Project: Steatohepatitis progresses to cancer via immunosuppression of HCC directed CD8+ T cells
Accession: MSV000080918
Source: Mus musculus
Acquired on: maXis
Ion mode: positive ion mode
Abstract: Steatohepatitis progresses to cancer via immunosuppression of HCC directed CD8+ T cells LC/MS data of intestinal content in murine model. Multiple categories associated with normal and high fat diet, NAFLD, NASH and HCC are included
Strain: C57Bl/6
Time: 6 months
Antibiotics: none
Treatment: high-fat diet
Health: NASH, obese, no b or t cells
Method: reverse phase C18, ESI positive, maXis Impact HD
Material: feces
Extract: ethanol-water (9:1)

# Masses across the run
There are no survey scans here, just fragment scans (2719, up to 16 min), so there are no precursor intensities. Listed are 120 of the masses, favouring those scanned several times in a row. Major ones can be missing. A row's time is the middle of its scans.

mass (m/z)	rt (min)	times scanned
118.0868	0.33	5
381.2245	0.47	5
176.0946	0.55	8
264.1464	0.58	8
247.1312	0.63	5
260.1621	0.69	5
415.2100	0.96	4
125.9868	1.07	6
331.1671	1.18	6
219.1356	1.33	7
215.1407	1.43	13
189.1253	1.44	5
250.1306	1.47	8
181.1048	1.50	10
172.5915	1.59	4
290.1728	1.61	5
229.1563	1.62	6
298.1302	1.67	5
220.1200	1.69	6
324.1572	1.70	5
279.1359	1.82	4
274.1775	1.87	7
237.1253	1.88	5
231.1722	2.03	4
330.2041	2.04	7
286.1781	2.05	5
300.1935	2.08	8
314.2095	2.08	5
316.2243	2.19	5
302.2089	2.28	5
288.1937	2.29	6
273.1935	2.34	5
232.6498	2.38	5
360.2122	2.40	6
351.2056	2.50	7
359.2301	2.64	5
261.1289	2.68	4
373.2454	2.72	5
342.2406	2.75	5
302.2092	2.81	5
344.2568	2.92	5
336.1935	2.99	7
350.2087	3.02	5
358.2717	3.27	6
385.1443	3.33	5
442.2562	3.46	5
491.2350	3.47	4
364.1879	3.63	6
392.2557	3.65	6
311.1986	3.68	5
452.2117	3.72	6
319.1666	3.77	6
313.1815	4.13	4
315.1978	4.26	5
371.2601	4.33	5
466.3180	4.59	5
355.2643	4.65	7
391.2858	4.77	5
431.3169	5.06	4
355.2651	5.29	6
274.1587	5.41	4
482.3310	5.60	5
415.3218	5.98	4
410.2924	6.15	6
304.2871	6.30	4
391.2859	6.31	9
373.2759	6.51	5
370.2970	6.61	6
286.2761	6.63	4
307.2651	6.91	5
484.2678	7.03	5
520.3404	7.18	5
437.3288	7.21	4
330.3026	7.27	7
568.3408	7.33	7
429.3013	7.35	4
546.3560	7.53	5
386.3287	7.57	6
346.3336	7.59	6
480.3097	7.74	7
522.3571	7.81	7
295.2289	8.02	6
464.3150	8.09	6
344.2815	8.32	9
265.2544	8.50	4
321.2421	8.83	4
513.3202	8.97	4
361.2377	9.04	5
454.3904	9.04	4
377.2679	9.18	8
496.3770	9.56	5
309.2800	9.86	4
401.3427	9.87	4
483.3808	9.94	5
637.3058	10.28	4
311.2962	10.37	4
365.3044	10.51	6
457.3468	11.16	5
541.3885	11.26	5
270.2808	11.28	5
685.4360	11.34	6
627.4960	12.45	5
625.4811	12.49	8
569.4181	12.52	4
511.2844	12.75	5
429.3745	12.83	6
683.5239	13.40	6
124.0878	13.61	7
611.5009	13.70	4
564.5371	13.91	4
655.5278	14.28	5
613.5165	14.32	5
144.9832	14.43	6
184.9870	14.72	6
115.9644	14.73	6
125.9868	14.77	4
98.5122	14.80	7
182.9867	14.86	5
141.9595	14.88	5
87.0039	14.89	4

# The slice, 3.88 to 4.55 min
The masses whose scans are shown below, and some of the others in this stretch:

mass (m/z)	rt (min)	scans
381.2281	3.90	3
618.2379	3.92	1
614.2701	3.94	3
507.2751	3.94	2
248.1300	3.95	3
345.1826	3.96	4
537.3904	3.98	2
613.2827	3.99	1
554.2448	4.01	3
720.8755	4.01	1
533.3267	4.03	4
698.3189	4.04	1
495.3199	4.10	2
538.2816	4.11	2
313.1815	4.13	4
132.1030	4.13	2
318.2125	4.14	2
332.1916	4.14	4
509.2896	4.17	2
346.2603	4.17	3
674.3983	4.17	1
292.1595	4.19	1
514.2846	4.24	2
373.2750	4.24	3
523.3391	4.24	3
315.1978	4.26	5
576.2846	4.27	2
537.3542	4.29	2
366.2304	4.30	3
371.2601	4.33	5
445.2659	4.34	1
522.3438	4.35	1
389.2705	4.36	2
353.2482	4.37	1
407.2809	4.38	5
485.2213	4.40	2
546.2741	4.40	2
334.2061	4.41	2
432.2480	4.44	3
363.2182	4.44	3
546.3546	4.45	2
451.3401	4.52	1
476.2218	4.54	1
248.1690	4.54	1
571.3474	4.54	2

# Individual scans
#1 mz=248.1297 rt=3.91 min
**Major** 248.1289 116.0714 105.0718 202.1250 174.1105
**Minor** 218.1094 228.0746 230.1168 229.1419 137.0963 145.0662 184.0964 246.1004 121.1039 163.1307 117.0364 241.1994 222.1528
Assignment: Ion C14H18NO3+, likely [M+H]+ of C14H17NO3; structure open. Confidence 0.90. Likely class: Carboxylic acids and derivatives.
Annotated peaks: 248.1289: C14H18NO3+ (precursor) | 230.1168: C14H16NO2+ (H2O lost) | 202.1250: C13H16NO+ (CH2O2 lost) | 184.0964: C9H14NO3+ (C5H4 lost) | 145.0662: C10H9O+ (C4H9NO2 lost) | 137.0963: C9H13O+ (C5H5NO2 lost) | 116.0714: C5H10NO2+ (C9H8O lost) | 105.0718: C8H9+ (C6H9NO3 lost)
Ranked candidates for C14H17NO3 [M+H]+: 1-(3-phenylpropanoyl)pyrrolidine-2-carboxylic acid, O=C(O)C1CCCN1C(=O)CCc1ccccc1, p=13% | none of these, p=87%

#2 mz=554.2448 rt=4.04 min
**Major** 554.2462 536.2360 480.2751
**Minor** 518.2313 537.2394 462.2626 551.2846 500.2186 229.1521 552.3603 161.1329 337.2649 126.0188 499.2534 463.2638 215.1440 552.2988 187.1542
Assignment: The ion is best explained as C27H34FN7O3P+.

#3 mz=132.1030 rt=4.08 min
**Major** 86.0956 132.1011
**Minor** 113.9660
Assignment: Ion C6H14NO2+, likely [M+H]+ of C6H13NO2; structure open. Confidence 0.98. Likely class: Carboxylic acids and derivatives.
Annotated peaks: 132.1011: C6H14NO2+ (precursor) | 86.0956: C5H12N+ (CH2O2 lost)
Ranked candidates for C6H13NO2 [M+H]+: Leucine, CC(C)CC(N)C(=O)O, p=15% | Isoleucine, CCC(C)C(N)C(=O)O, p=4% | none of these, p=81%

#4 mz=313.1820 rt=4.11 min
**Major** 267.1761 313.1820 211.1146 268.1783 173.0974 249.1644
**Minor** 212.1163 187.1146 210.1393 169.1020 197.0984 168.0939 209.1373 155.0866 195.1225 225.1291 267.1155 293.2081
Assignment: The ion is C20H25O3+. Confidence 1.00.
Annotated peaks: 313.1820: C20H25O3+ (precursor) | 267.1761: C19H23O+ (CH2O2 lost) | 249.1644: C19H21+ (CH2O2 + H2O lost) | 225.1291: C16H17O+ (C4H8O2 lost) | 211.1146: C15H15O+ (C5H10O2 lost) | 197.0984: C14H13O+ (C6H12O2 lost) | 187.1146: C13H15O+ (C7H10O2 lost) | 173.0974: C12H13O+ (C8H12O2 lost) | 169.1020: C13H13+ (C7H12O3 lost) | 155.0866: C12H11+ (C8H14O3 lost)

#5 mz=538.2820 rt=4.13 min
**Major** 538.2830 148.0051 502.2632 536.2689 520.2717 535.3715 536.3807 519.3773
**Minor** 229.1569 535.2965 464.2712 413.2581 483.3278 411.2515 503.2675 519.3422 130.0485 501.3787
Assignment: The ion is C26H45NNaO7S+. Confidence 0.96. Likely class: Steroids and steroid derivatives.
Annotated peaks: 538.2830: C26H45NNaO7S+ (precursor) | 520.2717: C26H43NNaO6S+ (H2O lost) | 229.1569: C14H22NaO+ | 130.0485: C3H9NNaO3+

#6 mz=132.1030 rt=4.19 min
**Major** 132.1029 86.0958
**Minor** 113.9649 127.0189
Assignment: Ion C6H14NO2+, likely [M+H]+ of C6H13NO2; structure open. Confidence 0.90. Likely class: Carboxylic acids and derivatives.
Annotated peaks: 132.1029: C6H14NO2+ (precursor) | 86.0958: C5H12N+ (CH2O2 lost)

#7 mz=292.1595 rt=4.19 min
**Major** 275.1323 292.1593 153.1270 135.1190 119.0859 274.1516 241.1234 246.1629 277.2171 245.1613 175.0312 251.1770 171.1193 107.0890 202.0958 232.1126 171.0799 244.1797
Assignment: Losses from the precursor: NH3 to 275.1323. By mass alone: 135.1190 C10H15+.

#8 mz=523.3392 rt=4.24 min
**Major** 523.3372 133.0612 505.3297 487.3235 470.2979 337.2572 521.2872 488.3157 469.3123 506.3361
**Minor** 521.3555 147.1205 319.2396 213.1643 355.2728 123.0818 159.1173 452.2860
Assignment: Ion C28H47N2O7+, likely [M+H]+ of C28H46N2O7; structure open. Confidence 0.92. Likely class: Steroids and steroid derivatives.
Annotated peaks: 523.3372: C28H47N2O7+ (precursor) | 505.3297: C28H45N2O6+ (H2O lost) | 487.3235: C28H43N2O5+ (2 H2O lost) | 470.2979: C28H40NO5+ (2 H2O + NH3 lost) | 469.3123: C28H41N2O4+ (3 H2O lost) | 452.2860: C28H38NO4+ | 337.2572: C17H37O6+ (C11H10N2O lost) | 319.2396: C19H31N2O2+ | 213.1643: C16H21+ | 159.1173: C12H15+ | 133.0612: C4H9N2O3+ | 123.0818: C8H11O+

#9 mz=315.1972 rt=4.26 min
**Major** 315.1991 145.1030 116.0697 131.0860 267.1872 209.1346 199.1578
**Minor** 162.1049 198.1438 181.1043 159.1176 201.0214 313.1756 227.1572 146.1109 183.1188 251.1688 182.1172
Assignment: The ion is C20H27O3+.

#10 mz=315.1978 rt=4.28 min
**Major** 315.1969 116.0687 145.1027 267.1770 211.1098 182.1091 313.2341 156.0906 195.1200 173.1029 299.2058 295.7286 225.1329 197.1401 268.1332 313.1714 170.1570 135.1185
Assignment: By mass alone: 135.1185 C10H15+.

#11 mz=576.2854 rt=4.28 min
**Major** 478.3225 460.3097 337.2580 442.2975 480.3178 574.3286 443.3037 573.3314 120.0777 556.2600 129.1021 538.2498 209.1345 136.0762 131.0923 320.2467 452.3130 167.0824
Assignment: Best ion formula, uncertain: C27H46NO10S+. Confidence 0.57.
Annotated peaks: 478.3225: C27H44NO6+ (H2O4S lost) | 460.3097: C24H46NO5S+ (C3O5 lost) | 443.3037: C24H43O7+ (C3H3NO3S lost) | 442.2975: C24H44NO4S+ (C3H2O6 lost) | 320.2467: C16H34NO5+ | 136.0762: C8H10NO+

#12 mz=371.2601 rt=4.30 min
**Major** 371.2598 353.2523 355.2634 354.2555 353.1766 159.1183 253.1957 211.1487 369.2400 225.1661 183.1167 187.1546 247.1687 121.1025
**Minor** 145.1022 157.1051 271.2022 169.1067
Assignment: Level 4: C24H35O3+.
Annotated peaks: 371.2598: C24H35O3+ (precursor) | 353.2523: C24H33O2+ (H2O lost) | 253.1957: C19H25+ (C5H10O3 lost) | 247.1687: C16H23O2+ (C8H12O lost) | 225.1661: C17H21+ (C7H14O3 lost) | 211.1487: C16H19+ (C8H16O3 lost) | 183.1167: C14H15+ (C10H20O3 lost) | 159.1183: C12H15+ | 145.1022: C11H13+ | 121.1025: C9H13+

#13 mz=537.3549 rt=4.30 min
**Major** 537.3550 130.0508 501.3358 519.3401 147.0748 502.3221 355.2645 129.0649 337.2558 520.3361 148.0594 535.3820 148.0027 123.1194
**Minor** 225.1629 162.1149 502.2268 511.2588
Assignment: The ion is C29H49N2O7+. Confidence 0.99. Likely class: Steroids and steroid derivatives.
Annotated peaks: 537.3550: C29H49N2O7+ (precursor) | 519.3401: C29H47N2O6+ (H2O lost) | 502.3221: C29H44NO6+ (H2O + NH3 lost) | 501.3358: C29H45N2O5+ (2 H2O lost) | 162.1149: C7H16NO3+ | 148.0594: C5H10NO4+ | 130.0508: C5H8NO3+ | 129.0649: C5H9N2O2+

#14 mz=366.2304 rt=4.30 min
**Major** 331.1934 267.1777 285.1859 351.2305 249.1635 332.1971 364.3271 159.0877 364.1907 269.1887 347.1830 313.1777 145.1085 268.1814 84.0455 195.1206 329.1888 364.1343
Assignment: Best ion formula, uncertain: C20H32NO5+.

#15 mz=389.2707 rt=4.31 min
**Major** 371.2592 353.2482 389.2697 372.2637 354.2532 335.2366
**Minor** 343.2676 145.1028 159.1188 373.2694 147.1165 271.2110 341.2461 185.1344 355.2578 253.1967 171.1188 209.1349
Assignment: The ion is C24H37O4+. Confidence 1.00. Likely class: Steroids and steroid derivatives.
Annotated peaks: 389.2697: C24H37O4+ (precursor) | 371.2592: C24H35O3+ (H2O lost) | 353.2482: C24H33O2+ (2 H2O lost) | 343.2676: C23H35O2+ (CH2O2 lost) | 341.2461: C23H33O2+ (CH4O2 lost) | 335.2366: C24H31O+ (3 H2O lost) | 253.1967: C19H25+ (C5H12O4 lost) | 209.1349: C16H17+ | 185.1344: C14H17+ | 171.1188: C13H15+ | 159.1188: C12H15+ | 147.1165: C11H15+ | 145.1028: C11H13+

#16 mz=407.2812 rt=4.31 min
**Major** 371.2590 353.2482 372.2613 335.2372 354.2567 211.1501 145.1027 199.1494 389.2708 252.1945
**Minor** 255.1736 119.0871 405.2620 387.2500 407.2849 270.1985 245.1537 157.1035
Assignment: The ion is C24H39O5+. Confidence 1.00. Likely class: Steroids and steroid derivatives.
Annotated peaks: 407.2849: C24H39O5+ (precursor) | 389.2708: C24H37O4+ (H2O lost) | 371.2590: C24H35O3+ (2 H2O lost) | 353.2482: C24H33O2+ (3 H2O lost) | 335.2372: C24H31O+ | 245.1537: C16H21O2+ (C8H18O3 lost) | 211.1501: C16H19+ | 199.1494: C15H19+ | 157.1035: C12H13+ | 145.1027: C11H13+ | 119.0871: C9H11+

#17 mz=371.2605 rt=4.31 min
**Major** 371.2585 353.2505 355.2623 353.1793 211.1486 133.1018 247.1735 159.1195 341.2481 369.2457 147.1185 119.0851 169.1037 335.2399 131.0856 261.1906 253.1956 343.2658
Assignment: The ion is C24H35O3+. Confidence 0.98. Likely class: Steroids and steroid derivatives. Possibly formed in the source.
Annotated peaks: 371.2585: C24H35O3+ (precursor) | 353.2505: C24H33O2+ (H2O lost) | 343.2658: C23H35O2+ (CO lost) | 341.2481: C23H33O2+ (CH2O lost) | 335.2399: C24H31O+ (2 H2O lost) | 253.1956: C19H25+ (C5H10O3 lost) | 211.1486: C16H19+ (C8H16O3 lost) | 169.1037: C13H13+ | 147.1185: C11H15+ | 133.1018: C10H13+ | 131.0856: C10H11+ | 119.0851: C9H11+

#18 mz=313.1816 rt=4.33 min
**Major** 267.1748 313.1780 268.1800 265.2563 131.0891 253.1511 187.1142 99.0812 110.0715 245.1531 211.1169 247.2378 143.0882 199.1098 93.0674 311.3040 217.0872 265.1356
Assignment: Ion C20H25O3+, likely [M+H]+ of C20H24O3; structure open. Some main peaks are unassigned, so the spectrum may be mixed.

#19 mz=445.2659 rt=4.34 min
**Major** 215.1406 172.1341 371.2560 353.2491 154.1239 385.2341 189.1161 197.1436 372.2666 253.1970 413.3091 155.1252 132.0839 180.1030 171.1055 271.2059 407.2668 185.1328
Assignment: Not annotated.

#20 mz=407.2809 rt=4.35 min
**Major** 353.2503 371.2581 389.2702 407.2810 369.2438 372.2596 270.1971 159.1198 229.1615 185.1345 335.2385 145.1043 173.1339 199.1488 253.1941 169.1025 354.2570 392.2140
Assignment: The ion is C24H39O5+. Confidence 1.00. Likely class: Steroids and steroid derivatives.
Annotated peaks: 407.2810: C24H39O5+ (precursor) | 389.2702: C24H37O4+ (H2O lost) | 371.2581: C24H35O3+ (2 H2O lost) | 353.2503: C24H33O2+ (3 H2O lost) | 335.2385: C24H31O+ | 229.1615: C16H21O+ (C8H18O4 lost) | 199.1488: C15H19+ | 185.1345: C14H17+ | 173.1339: C13H17+ | 169.1025: C13H13+

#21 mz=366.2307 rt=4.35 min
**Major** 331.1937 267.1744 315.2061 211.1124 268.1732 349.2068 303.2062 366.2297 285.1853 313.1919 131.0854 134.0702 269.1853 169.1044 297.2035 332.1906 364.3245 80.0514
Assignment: Best ion formula, uncertain: C20H32NO5+. Confidence 0.73.
Annotated peaks: 366.2297: C20H32NO5+ (precursor) | 332.1906: C19H26NO4+ | 331.1937: C20H27O4+ (H2O + NH3 lost) | 285.1853: C19H25O2+ | 268.1732: C18H22NO+ | 267.1744: C19H23O+ | 131.0854: C10H11+ | 80.0514: C5H6N+

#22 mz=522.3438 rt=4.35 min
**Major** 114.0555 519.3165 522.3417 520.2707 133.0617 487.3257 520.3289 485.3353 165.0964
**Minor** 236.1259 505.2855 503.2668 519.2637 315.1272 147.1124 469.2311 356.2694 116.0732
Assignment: Best ion formula, uncertain: C29H48NO7+. This ion alone may not settle the call. Confidence 0.71.

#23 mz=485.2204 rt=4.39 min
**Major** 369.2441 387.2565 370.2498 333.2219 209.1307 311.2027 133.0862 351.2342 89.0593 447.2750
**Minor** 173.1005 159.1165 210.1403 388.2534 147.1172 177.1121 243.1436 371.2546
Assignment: The ion is C24H37O8S+. Confidence 0.99. Likely class: Steroids and steroid derivatives.
Annotated peaks: 387.2565: C24H35O4+ (H2O4S lost) | 369.2441: C21H37O3S+ (C3O5 lost) | 351.2342: C21H35O2S+ (C3H2O6 lost) | 243.1436: C13H23O2S+ | 177.1121: C8H17O4+ | 173.1005: C9H17OS+ | 159.1165: C12H15+ | 147.1172: C11H15+ | 133.0862: C6H13O3+ | 89.0593: C4H9O2+

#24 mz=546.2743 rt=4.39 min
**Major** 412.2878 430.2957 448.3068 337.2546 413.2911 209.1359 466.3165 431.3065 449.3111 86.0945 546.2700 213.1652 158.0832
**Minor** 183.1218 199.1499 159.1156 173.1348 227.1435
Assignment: Tentatively CC(CCC(=O)NCC(=O)O)C1CCC2C3C(O)CC4CC(OS(=O)(=O)O)CCC4(C)C3CC(O)C12C or a related isomer (C26H43NO9S, [M+H]+). Confidence 0.52. Likely class: Steroids and steroid derivatives.
Annotated peaks: 546.2700: C26H44NO9S+ (precursor) | 466.3165: C26H44NO6+ (SO3 lost) | 448.3068: C26H42NO5+ (H2O4S lost) | 431.3065: C23H43O7+ (C3HNO2S lost) | 227.1435: C16H19O+ | 213.1652: C16H21+ | 199.1499: C15H19+ | 183.1218: C11H19S+ | 158.0832: C7H12NO3+
Ranked candidates for C26H43NO9S [M+H]+: CC(CCC(=O)NCC(=O)O)C1CCC2C3C(O)CC4CC(OS(=O)(=O)O)CCC4(C)C3CC(O)C12C, p=17% | CC(CCC(=O)NCC(=O)O)C1CCC2C3C(OS(=O)(=O)O)CC4CC(O)CCC4(C)C3CC(O)C12C, p=9% | none of these, p=74%

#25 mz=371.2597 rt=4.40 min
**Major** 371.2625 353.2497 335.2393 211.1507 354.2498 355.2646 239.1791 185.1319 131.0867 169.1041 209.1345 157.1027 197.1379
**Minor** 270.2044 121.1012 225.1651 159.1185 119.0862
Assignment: The ion is C24H35O3+. Confidence 0.99. Likely class: Steroids and steroid derivatives. Possibly formed in the source.
Annotated peaks: 371.2625: C24H35O3+ (precursor) | 353.2497: C24H33O2+ (H2O lost) | 335.2393: C24H31O+ (2 H2O lost) | 239.1791: C18H23+ (C6H12O3 lost) | 225.1651: C17H21+ (C7H14O3 lost) | 211.1507: C16H19+ (C8H16O3 lost) | 209.1345: C16H17+ (C8H18O3 lost) | 185.1319: C14H17+ (C10H18O3 lost) | 159.1185: C12H15+ | 157.1027: C12H13+ | 131.0867: C10H11+ | 121.1012: C9H13+ | 119.0862: C9H11+

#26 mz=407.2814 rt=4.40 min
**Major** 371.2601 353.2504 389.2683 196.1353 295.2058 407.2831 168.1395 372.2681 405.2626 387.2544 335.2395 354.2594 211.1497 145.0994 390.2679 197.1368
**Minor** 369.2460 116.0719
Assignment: Ion C24H39O5+, likely [M+H]+ of C24H38O5; structure open. Confidence 0.93. Likely class: Steroids and steroid derivatives.
Annotated peaks: 407.2831: C24H39O5+ (precursor) | 389.2683: C24H37O4+ (H2O lost) | 371.2601: C24H35O3+ (2 H2O lost) | 353.2504: C24H33O2+ (3 H2O lost) | 335.2395: C24H31O+ | 295.2058: C21H27O+ | 211.1497: C16H19+

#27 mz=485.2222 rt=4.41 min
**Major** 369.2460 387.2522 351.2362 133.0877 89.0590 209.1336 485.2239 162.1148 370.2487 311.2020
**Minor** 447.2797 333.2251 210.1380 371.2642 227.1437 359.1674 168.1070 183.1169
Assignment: Ion C24H37O8S+, likely [M+H]+ of C24H36O8S; structure open. Confidence 0.71. Likely class: Steroids and steroid derivatives.
Annotated peaks: 485.2239: C24H37O8S+ (precursor) | 387.2522: C24H35O4+ (H2O4S lost) | 369.2460: C21H37O3S+ (C3O5 lost) | 359.1674: C21H27O3S+ | 227.1437: C16H19O+ | 209.1336: C16H17+ | 183.1169: C14H15+ | 133.0877: C6H13O3+ | 89.0590: C4H9O2+

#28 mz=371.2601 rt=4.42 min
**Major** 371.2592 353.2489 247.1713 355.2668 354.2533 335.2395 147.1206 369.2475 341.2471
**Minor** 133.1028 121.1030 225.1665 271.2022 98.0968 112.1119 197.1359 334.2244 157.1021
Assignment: The ion is C24H35O3+. Possibly formed in the source. Confidence 0.97.
Annotated peaks: 371.2592: C24H35O3+ (precursor) | 353.2489: C24H33O2+ (H2O lost) | 341.2471: C23H33O2+ (CH2O lost) | 335.2395: C24H31O+ (2 H2O lost) | 247.1713: C16H23O2+ (C8H12O lost) | 225.1665: C17H21+ (C7H14O3 lost) | 157.1021: C12H13+ | 133.1028: C10H13+ | 121.1030: C9H13+

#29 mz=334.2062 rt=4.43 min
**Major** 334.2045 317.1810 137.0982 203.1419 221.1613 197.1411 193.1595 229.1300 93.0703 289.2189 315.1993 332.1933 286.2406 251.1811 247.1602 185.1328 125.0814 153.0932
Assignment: Losses from the precursor: NH3 to 317.1810. Ranked ion formulas (unconfirmed): C16H32NO4S+, score 0.42.

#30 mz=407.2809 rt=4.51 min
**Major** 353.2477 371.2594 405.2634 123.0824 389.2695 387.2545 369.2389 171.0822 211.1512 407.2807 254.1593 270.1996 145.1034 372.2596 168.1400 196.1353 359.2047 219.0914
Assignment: Losses from the precursor: H2O to 389.2695, 2 H2O to 371.2594, 3 H2O to 353.2477.

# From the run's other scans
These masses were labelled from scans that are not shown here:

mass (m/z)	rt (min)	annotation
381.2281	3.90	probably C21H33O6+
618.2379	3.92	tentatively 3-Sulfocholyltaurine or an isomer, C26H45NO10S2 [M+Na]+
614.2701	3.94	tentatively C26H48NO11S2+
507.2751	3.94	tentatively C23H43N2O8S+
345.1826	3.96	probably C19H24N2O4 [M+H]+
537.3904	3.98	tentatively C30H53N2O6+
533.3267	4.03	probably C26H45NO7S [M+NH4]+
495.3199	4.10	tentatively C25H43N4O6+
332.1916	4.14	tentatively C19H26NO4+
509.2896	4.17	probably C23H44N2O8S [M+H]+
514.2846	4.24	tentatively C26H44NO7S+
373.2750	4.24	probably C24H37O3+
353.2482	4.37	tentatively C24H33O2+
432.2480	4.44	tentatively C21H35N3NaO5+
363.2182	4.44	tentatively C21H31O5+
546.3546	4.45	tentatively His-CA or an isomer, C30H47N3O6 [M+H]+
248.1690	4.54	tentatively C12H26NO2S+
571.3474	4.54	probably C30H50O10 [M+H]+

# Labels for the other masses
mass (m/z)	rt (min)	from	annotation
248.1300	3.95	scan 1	probably C14H17NO3 [M+H]+
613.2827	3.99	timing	probably [M+NH4]+ of the molecule that gives 618.2379 (tentatively 3-Sulfocholyltaurine or an isomer)
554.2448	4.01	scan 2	C27H34FN7O3P+
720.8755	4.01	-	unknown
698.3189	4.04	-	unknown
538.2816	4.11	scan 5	C26H45NNaO7S+
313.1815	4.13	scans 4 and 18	probably C20H24O3 [M+H]+ (the spectrum may be mixed)
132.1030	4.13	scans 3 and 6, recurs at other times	probably C6H13NO2 [M+H]+ (perhaps background, or a peak's tail)
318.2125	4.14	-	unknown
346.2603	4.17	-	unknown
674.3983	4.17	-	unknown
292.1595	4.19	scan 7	unknown
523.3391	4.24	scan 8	probably C28H46N2O7 [M+H]+
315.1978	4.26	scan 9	probably C20H27O3+
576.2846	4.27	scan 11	tentatively C27H46NO10S+
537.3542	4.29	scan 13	C29H49N2O7+
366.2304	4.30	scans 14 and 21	tentatively C20H32NO5+
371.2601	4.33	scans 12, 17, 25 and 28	C24H35O3+
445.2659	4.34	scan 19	unknown
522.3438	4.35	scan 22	tentatively C29H48NO7+
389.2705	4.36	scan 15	C24H37O4+
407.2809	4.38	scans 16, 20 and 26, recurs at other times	probably C24H38O5 [M+H]+ (perhaps background, or a peak's tail)
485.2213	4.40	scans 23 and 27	probably C24H36O8S [M+H]+
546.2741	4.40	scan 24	tentatively CC(CCC(=O)NCC(=O)O)C1CCC2C3C(O)CC4CC(OS(=O)(=O)O)CCC4(C)C3CC(O)C12C or an isomer, C26H43NO9S [M+H]+
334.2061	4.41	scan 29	unknown
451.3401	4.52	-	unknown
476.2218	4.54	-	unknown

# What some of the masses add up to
- At 3.92 min, 2 masses probably come from one molecule, tentatively 3-Sulfocholyltaurine or an isomer (C26H45NO10S2): 618.2379 [M+Na]+ and 613.2827 [M+NH4]+.